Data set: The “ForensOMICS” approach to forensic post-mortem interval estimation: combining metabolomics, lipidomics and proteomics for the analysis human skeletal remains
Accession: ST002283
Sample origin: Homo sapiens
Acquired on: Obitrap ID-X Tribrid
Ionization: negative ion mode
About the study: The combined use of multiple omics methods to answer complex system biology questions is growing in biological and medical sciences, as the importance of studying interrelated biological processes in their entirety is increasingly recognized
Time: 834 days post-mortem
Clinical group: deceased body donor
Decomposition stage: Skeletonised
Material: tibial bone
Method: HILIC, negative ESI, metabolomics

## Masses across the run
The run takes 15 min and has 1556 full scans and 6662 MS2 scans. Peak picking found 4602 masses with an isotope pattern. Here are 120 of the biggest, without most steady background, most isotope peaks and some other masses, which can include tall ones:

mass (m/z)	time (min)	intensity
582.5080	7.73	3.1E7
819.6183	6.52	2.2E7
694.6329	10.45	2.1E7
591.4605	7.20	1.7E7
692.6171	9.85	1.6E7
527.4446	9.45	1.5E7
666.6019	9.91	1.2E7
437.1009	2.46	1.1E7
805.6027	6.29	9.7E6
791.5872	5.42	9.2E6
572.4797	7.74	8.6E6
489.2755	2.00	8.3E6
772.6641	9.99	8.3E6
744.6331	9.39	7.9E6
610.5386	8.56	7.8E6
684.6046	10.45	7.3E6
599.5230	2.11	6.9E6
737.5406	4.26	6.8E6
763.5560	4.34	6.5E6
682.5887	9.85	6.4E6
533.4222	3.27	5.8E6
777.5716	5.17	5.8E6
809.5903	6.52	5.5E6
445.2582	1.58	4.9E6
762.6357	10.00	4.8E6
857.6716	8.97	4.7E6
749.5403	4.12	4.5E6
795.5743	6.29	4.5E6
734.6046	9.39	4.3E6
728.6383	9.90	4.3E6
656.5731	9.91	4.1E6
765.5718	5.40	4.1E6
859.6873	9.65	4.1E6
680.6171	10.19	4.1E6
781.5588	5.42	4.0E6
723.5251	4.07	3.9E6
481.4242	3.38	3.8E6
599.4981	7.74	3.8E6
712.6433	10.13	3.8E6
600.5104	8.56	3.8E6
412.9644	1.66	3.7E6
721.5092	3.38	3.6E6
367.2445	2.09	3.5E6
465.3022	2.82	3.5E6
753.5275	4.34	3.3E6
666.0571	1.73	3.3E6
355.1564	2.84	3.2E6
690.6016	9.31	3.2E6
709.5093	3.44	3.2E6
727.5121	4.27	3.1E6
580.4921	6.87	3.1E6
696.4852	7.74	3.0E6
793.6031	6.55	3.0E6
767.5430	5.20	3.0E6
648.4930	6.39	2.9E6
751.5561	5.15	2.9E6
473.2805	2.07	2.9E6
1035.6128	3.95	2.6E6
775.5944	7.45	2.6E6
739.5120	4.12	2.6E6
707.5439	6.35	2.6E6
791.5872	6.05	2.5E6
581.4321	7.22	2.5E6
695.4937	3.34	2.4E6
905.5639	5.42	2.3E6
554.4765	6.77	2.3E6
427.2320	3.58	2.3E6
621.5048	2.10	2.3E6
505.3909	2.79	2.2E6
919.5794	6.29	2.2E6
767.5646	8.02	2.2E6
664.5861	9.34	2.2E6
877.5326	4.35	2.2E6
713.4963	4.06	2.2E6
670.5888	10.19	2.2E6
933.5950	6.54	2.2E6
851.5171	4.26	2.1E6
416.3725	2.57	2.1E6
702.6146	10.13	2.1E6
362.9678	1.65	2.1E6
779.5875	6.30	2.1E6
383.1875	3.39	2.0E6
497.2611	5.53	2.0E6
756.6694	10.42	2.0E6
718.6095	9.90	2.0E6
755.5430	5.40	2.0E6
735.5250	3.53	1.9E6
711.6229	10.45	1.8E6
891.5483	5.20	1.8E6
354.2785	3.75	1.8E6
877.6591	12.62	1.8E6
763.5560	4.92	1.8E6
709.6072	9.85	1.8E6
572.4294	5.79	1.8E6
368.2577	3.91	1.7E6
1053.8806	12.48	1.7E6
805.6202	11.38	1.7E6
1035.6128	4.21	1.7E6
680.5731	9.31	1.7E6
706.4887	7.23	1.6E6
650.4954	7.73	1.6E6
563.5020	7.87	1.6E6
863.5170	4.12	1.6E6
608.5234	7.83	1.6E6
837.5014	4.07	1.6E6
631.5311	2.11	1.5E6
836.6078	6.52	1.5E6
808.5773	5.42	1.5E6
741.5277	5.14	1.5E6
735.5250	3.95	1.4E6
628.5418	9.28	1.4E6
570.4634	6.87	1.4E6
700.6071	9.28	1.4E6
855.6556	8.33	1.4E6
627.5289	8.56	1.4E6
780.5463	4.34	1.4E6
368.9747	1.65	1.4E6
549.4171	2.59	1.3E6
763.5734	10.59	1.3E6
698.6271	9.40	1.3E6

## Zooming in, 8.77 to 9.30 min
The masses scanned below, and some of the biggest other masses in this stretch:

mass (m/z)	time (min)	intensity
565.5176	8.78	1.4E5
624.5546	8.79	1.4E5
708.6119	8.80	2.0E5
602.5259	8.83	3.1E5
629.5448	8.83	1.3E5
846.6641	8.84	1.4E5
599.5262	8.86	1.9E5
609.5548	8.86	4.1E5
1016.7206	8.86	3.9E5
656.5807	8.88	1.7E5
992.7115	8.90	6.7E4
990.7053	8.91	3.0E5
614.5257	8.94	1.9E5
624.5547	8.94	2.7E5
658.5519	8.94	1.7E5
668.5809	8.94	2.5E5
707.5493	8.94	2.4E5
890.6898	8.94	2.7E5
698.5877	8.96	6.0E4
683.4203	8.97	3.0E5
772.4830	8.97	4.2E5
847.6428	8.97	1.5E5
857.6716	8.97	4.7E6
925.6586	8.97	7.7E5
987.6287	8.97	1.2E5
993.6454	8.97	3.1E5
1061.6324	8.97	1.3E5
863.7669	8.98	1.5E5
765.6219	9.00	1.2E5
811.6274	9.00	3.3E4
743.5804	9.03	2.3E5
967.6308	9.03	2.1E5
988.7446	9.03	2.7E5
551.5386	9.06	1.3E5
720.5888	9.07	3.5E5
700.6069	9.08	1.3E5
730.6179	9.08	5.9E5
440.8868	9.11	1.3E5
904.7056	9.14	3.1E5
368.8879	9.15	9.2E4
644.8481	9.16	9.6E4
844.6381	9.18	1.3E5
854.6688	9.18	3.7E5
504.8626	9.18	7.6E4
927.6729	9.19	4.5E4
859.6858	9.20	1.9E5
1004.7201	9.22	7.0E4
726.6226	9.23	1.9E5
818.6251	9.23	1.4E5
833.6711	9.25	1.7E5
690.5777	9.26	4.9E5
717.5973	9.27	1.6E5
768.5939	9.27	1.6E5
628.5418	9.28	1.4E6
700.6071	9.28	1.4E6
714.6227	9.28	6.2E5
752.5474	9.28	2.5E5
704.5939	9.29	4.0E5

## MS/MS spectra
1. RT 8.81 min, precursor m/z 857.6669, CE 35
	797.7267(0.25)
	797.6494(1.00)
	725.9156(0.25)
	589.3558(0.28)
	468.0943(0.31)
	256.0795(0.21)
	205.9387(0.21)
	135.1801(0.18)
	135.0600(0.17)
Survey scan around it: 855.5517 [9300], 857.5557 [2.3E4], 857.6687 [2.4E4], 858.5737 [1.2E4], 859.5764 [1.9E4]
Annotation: Composition C48H94N2O8P-; not identified further. A better scan would help confirm this.

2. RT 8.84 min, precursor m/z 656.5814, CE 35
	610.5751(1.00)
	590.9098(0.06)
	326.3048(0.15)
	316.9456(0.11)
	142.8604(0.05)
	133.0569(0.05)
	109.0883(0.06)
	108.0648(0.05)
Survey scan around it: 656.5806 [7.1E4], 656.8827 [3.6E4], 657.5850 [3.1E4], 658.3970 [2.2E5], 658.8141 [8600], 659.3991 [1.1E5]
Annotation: Best ion formula, uncertain: C39H78NO6-. Likely class: Sphingolipids.
Peaks:
610.5751: C38H76NO4- loss of CH2O2
326.3048: C20H40NO2-
108.0648: C3H10NO3-

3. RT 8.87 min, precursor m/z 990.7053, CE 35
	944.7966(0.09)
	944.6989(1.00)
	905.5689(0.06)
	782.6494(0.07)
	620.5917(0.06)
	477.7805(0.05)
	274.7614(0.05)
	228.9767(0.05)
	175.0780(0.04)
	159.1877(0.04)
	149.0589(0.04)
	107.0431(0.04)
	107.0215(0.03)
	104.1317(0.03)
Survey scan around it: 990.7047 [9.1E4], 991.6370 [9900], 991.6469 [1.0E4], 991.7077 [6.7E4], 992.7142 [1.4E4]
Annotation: Best ion formula, uncertain: C53H100NO15-. A better scan would help confirm this.
Peaks:
944.6989: C52H98NO13- loss of CH2O2
782.6494: C46H88NO8-
620.5917: C40H78NO3-
149.0589: C9H9O2-

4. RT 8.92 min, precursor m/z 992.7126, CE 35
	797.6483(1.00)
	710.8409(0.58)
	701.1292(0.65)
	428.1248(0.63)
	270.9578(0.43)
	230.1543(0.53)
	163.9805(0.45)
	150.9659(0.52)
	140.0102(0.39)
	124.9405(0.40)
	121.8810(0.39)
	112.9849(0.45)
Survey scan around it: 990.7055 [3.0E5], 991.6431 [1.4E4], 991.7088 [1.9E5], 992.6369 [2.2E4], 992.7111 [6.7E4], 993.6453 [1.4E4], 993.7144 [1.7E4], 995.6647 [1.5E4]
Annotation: Best ion formula, uncertain: C53H100NO15-. The selected precursor is its M+2 isotope peak.

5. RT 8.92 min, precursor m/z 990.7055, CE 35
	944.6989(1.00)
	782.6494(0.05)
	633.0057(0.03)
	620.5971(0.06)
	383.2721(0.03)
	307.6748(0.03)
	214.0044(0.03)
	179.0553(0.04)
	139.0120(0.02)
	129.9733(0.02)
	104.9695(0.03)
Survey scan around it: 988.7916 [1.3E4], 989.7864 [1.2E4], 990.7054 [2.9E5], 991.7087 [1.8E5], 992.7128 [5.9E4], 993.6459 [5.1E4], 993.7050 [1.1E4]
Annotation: Best ion formula, uncertain: C53H100NO15-. A better scan would help confirm this.
Peaks:
944.6989: C52H98NO13- loss of CH2O2
782.6494: C46H88NO8-
620.5971: C40H78NO3-

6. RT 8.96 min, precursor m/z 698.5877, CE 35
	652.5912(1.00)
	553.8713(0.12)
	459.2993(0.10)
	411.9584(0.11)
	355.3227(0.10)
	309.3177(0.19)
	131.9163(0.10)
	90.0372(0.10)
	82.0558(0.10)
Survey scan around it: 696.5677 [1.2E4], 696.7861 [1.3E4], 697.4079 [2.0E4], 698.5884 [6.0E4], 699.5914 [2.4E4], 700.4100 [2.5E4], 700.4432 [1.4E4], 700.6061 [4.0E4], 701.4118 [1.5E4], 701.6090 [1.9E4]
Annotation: Ion C41H80NO7-, likely [M+HCOO]- of C40H79NO5; structure open. Likely class: Sphingolipids. A better scan would help confirm this.
Peaks:
652.5912: C40H78NO5- loss of CH2O2
309.3177: C21H41O-

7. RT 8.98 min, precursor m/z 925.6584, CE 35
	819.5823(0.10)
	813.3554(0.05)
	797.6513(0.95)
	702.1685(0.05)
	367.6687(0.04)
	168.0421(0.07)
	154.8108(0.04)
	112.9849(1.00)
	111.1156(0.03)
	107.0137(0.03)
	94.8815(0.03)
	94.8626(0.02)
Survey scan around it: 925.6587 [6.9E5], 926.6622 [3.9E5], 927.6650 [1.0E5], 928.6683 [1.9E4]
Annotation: Comes out with scan 1, and the two masses fit one molecule, C47H93N2O6P, as [M+HCOO]- there and [M+HCOO+HCOONa]- here. The ion is then C49H95N2NaO10P-.
Peaks:
112.9849: C2H2NaO4-

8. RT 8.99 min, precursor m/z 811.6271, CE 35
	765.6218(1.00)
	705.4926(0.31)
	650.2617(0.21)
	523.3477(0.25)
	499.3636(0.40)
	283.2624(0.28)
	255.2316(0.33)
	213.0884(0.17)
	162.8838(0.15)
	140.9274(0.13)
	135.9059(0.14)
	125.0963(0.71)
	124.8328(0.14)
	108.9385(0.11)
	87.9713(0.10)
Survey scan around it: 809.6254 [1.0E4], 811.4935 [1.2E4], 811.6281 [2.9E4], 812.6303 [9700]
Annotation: Composition C47H87O10-; not identified further. Likely class: Glycerolipids. A better scan would help confirm this.
Peaks:
765.6218: C46H85O8- loss of CH2O2
523.3477: C26H51O10-
499.3636: C28H51O7-
283.2624: C18H35O2-
255.2316: C16H31O2-
125.0963: C8H13O-

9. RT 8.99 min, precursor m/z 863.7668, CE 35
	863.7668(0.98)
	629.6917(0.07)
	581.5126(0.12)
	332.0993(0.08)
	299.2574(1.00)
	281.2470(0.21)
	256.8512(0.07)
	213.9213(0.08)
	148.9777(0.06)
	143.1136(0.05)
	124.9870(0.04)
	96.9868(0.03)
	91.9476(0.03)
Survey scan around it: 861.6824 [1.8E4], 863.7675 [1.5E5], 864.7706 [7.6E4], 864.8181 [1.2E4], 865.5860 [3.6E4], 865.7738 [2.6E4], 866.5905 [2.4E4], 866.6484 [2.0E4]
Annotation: Best ion formula, uncertain: C54H103O7-.
Candidates for C54H104O7 [M-H]-, with the chance of each:
CCCCCCC(O)CCCCCCCCCCC(=O)OC(CCCCCC)CCCCCCCCCCC(=O)OC(CCCCCC)CCCCCCCCCCC(=O)O, p=26%
something else, p=74%
Peaks:
863.7668: C54H103O7- (precursor)
629.6917: C45H89-
581.5126: C36H69O5-
299.2574: C18H35O3-
281.2470: C18H33O2-

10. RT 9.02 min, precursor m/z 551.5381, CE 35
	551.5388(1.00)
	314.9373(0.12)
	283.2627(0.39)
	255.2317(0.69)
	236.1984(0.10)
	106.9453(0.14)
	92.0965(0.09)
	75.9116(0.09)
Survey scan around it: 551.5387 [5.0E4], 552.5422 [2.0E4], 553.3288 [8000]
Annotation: Ion C36H71O3-, likely [M-H]- of C36H72O3; structure open. Likely class: Fatty Acyls. A better scan would help confirm this.
Peaks:
551.5388: C36H71O3- (precursor)
283.2627: C18H35O2-
255.2317: C16H31O2-

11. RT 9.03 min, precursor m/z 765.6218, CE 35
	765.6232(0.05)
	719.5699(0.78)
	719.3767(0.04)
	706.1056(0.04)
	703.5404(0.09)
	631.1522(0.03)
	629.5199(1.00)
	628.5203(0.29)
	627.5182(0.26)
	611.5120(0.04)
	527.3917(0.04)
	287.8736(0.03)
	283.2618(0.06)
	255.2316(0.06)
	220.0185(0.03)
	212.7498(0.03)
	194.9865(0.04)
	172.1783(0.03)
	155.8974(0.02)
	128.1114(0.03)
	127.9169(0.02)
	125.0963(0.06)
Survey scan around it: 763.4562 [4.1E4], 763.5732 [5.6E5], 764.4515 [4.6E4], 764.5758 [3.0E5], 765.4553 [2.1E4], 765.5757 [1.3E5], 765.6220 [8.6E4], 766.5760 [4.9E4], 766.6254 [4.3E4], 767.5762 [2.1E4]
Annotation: Best ion formula, uncertain: C46H85O8-. Some main peaks are unassigned, so the spectrum may be mixed. The spectrum may be mixed.

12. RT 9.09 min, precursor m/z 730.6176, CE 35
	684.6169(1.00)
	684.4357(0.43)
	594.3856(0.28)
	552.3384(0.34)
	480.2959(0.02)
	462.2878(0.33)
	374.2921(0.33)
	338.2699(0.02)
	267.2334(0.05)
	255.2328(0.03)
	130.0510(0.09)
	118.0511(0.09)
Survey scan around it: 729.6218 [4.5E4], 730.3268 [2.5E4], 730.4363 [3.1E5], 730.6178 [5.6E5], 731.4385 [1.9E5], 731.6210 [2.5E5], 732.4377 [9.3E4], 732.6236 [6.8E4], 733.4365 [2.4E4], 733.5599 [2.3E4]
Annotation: Best ion formula, uncertain: C42H84NO8-. This ion alone may not settle the call. Some main peaks are unassigned, so the spectrum may be mixed.

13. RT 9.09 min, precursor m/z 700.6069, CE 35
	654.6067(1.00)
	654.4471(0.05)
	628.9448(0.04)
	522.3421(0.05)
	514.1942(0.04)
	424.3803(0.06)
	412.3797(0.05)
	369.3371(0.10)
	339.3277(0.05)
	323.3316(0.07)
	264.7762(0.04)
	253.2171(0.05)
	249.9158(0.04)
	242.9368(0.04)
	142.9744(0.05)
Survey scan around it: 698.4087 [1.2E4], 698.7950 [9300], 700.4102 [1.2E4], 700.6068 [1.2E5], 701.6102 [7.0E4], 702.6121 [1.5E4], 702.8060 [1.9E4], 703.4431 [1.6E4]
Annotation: Ion C41H82NO7-, likely [M+HCOO]- of C40H81NO5; structure open. Likely class: Sphingolipids.
Peaks:
654.6067: C40H80NO5- loss of CH2O2
424.3803: C26H50NO3-
412.3797: C25H50NO3-
369.3371: C23H45O3-
339.3277: C22H43O2-
323.3316: C22H43O-
253.2171: C16H29O2-

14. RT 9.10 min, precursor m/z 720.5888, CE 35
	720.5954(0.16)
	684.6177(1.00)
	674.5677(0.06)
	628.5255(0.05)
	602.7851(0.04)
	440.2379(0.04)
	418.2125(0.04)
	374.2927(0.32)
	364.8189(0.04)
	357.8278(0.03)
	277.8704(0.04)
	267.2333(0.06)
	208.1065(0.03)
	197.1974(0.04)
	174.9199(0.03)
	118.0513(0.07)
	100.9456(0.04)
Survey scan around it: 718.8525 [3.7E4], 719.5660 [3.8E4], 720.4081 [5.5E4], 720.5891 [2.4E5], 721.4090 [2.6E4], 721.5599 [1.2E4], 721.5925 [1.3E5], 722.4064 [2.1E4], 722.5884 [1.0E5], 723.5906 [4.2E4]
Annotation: A weak lead: Cer 41:0;O5, C41H83NO6, [M+Cl]-.
Peaks:
720.5954: C41H83ClNO6- (precursor)
684.6177: C41H82NO6- loss of HCl
374.2927: C20H40NO5-
267.2333: C17H31O2-
118.0513: C4H8NO3-

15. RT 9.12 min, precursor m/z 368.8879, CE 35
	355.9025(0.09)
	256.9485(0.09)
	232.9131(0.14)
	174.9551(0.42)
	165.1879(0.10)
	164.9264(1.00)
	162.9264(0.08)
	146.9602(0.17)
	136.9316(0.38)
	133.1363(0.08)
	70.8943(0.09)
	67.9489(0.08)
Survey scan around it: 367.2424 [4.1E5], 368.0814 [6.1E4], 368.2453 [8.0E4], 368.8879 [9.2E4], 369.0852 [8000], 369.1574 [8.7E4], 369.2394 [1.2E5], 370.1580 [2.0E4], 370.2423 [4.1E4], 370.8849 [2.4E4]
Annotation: Likely inorganic or metal-containing ion. The spectrum may be mixed.

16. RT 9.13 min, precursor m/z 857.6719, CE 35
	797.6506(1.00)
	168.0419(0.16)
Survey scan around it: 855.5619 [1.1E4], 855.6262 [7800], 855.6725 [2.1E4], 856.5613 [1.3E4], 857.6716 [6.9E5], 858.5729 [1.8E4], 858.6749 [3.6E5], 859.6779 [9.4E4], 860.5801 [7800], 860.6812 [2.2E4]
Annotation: Lipid SM 42:2;O2 (C47H93N2O6P, [M+HCOO]-); chains and positions are not fixed.
Peaks:
797.6506: C46H90N2O6P- loss of C2H4O2
168.0419: C4H11NO4P-

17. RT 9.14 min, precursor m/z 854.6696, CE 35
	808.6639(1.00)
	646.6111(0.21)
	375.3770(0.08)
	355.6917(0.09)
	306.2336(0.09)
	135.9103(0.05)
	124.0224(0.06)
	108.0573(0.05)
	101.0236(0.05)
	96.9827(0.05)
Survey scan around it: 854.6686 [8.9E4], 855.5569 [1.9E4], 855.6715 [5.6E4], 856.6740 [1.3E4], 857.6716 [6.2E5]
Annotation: Composition C49H92NO10-; not identified further.
Peaks:
808.6639: C48H90NO8- loss of CH2O2
646.6111: C42H80NO3-
101.0236: C4H5O3-

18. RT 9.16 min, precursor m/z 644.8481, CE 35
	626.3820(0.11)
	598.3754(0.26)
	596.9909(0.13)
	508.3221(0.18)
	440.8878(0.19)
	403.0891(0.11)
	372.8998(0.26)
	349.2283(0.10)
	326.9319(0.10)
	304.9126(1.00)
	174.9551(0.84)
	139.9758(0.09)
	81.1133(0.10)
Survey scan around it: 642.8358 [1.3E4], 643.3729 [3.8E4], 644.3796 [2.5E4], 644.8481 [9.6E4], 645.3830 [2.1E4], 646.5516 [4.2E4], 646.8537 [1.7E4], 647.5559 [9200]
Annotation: Likely inorganic or metal-containing ion.

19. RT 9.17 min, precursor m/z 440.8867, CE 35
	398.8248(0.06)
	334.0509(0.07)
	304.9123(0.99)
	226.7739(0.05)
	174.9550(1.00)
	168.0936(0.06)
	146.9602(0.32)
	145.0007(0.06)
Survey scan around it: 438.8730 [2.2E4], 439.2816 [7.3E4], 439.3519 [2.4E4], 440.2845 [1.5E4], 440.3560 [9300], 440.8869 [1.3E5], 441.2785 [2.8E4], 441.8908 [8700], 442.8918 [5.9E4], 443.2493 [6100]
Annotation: Likely inorganic or metal-containing ion. A better scan would help confirm this.

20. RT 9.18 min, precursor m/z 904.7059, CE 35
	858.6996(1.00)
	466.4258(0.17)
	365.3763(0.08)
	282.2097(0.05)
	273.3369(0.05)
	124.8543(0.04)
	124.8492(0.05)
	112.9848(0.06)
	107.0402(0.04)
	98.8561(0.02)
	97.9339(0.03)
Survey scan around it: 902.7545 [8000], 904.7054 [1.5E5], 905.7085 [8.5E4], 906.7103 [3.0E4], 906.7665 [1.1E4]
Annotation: Composition C50H98NO12-; not identified further.
Peaks:
858.6996: C49H96NO10- loss of CH2O2
466.4258: C29H56NO3-
365.3763: C25H49O-

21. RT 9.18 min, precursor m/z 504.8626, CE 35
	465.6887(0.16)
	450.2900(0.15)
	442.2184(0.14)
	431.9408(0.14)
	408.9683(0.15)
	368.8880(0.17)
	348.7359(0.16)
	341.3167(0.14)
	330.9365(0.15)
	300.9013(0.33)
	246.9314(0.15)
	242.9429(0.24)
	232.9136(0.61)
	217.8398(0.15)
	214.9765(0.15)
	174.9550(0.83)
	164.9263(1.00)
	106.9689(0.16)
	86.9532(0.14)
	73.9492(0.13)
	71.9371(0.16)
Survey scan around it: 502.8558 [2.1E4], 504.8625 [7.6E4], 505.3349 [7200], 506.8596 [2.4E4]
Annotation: Likely inorganic or metal-containing ion.

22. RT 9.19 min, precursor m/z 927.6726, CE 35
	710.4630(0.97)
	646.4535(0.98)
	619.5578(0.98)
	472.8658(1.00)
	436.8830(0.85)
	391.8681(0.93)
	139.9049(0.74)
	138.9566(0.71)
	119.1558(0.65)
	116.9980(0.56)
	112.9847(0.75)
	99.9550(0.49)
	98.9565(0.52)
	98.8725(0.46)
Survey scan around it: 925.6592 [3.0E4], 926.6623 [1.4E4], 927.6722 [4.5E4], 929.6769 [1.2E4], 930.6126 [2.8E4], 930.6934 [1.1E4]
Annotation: Best ion formula, uncertain: C49H97N2NaO10P-. This ion alone may not settle the call.

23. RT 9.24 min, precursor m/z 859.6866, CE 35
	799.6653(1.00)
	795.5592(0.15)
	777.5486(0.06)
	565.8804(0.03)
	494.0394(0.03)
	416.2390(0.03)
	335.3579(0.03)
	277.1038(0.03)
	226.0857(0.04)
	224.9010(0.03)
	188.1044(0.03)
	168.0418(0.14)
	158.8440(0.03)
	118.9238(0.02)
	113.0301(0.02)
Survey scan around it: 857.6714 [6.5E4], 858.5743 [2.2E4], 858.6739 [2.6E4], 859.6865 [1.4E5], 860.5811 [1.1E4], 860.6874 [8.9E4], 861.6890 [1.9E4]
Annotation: [M+HCOO]- of SM 42:1;O2, C47H95N2O6P (rule-based lipid annotation).
Peaks:
799.6653: C46H92N2O6P- loss of C2H4O2
168.0418: C4H11NO4P-

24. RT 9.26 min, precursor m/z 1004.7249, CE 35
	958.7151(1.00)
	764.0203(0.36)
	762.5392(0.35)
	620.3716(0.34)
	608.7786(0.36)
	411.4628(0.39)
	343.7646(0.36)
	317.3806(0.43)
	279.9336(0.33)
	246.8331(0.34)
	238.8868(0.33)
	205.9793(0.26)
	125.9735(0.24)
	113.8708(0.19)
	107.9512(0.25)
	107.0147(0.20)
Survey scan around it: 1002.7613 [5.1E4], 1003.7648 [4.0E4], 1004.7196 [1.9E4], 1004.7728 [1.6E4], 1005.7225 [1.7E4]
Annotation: Composition C54H102NO15-; not identified further. A better scan would help confirm this.

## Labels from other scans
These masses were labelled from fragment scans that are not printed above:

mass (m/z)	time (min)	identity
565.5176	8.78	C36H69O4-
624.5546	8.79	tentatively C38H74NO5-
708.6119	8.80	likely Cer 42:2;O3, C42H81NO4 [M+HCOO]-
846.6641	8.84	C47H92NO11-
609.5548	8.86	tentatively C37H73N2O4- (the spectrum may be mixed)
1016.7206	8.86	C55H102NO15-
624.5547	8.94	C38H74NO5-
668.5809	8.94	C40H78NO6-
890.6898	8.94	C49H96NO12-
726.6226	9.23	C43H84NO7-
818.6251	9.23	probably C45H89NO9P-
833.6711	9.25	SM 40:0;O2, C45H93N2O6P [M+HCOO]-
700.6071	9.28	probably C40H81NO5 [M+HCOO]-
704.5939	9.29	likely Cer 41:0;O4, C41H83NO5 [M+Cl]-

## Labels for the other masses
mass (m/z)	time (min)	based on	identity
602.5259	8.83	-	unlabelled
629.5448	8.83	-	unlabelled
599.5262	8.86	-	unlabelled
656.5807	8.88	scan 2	tentatively C39H78NO6-
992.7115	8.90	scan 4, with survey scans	probably an isotope peak of 990.7053
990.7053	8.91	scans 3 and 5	tentatively C53H100NO15-
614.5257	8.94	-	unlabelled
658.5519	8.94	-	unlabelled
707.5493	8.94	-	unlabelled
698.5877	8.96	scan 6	probably C40H79NO5 [M+HCOO]-
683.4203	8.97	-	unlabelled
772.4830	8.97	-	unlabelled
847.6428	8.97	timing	probably [M+Cl]- of the molecule that gives 857.6716 (SM 42:2;O2)
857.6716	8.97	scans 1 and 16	SM 42:2;O2, C47H93N2O6P [M+HCOO]-
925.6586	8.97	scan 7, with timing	probably [M+HCOO+HCOONa]- of the molecule that gives 857.6716 (SM 42:2;O2)
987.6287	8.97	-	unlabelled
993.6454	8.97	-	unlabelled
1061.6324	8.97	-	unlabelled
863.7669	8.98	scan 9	tentatively C54H103O7-
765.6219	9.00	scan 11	tentatively C46H85O8- (the spectrum may be mixed)
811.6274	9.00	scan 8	probably C47H87O10-
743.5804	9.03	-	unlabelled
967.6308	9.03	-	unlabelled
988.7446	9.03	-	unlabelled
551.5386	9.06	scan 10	probably C36H72O3 [M-H]-
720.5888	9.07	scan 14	tentatively Cer 41:0;O5, C41H83NO6 [M+Cl]-
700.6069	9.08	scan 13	probably C40H81NO5 [M+HCOO]-
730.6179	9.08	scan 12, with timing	probably [M+HCOO]- of the molecule that gives 720.5888 (tentatively Cer 41:0;O5)
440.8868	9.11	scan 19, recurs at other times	probably an inorganic or metal-containing ion (perhaps background, or a peak's tail)
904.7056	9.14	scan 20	C50H98NO12-
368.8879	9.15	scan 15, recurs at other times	probably an inorganic or metal-containing ion (perhaps background, or a peak's tail)
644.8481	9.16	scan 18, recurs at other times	probably an inorganic or metal-containing ion (perhaps background, or a peak's tail)
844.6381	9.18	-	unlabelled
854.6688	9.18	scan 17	C49H92NO10-
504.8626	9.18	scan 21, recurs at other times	probably an inorganic or metal-containing ion (perhaps background, or a peak's tail)
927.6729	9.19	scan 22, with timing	probably [M+HCOO+HCOONa]- of the molecule that gives 859.6858 (SM 42:1;O2)
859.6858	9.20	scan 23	SM 42:1;O2, C47H95N2O6P [M+HCOO]-
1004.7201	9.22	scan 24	probably C54H102NO15-
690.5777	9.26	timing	probably [M+Cl]- of the molecule that gives 700.6071 (C40H81NO5)
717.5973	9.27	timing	probably [M+NO3]- of the molecule that gives 700.6071 (C40H81NO5)
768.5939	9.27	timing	probably [M+HCOO+HCOONa]- of the molecule that gives 700.6071 (C40H81NO5)
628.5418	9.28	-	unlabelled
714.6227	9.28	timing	probably [M+HCOO]- of the molecule that gives 704.5939 (likely Cer 41:0;O4)
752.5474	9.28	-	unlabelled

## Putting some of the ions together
- At 8.97 min, 3 masses probably come from one molecule, SM 42:2;O2 (C47H93N2O6P): 857.6716 [M+HCOO]-, 847.6428 [M+Cl]- and 925.6586 [M+HCOO+HCOONa]-.
- At 9.07 min, 2 masses probably come from one molecule, tentatively Cer 41:0;O5 (C41H83NO6): 720.5888 [M+Cl]- and 730.6179 [M+HCOO]-.
- At 9.20 min, 2 masses probably come from one molecule, SM 42:1;O2 (C47H95N2O6P): 859.6858 [M+HCOO]- and 927.6729 [M+HCOO+HCOONa]-.
- At 9.28 min, 4 masses probably come from one molecule, C40H81NO5: 700.6071 [M+HCOO]-, 690.5777 [M+Cl]-, 717.5973 [M+NO3]- and 768.5939 [M+HCOO+HCOONa]-.
- At 9.29 min, 2 masses probably come from one molecule, likely Cer 41:0;O4 (C41H83NO5): 704.5939 [M+Cl]- and 714.6227 [M+HCOO]-.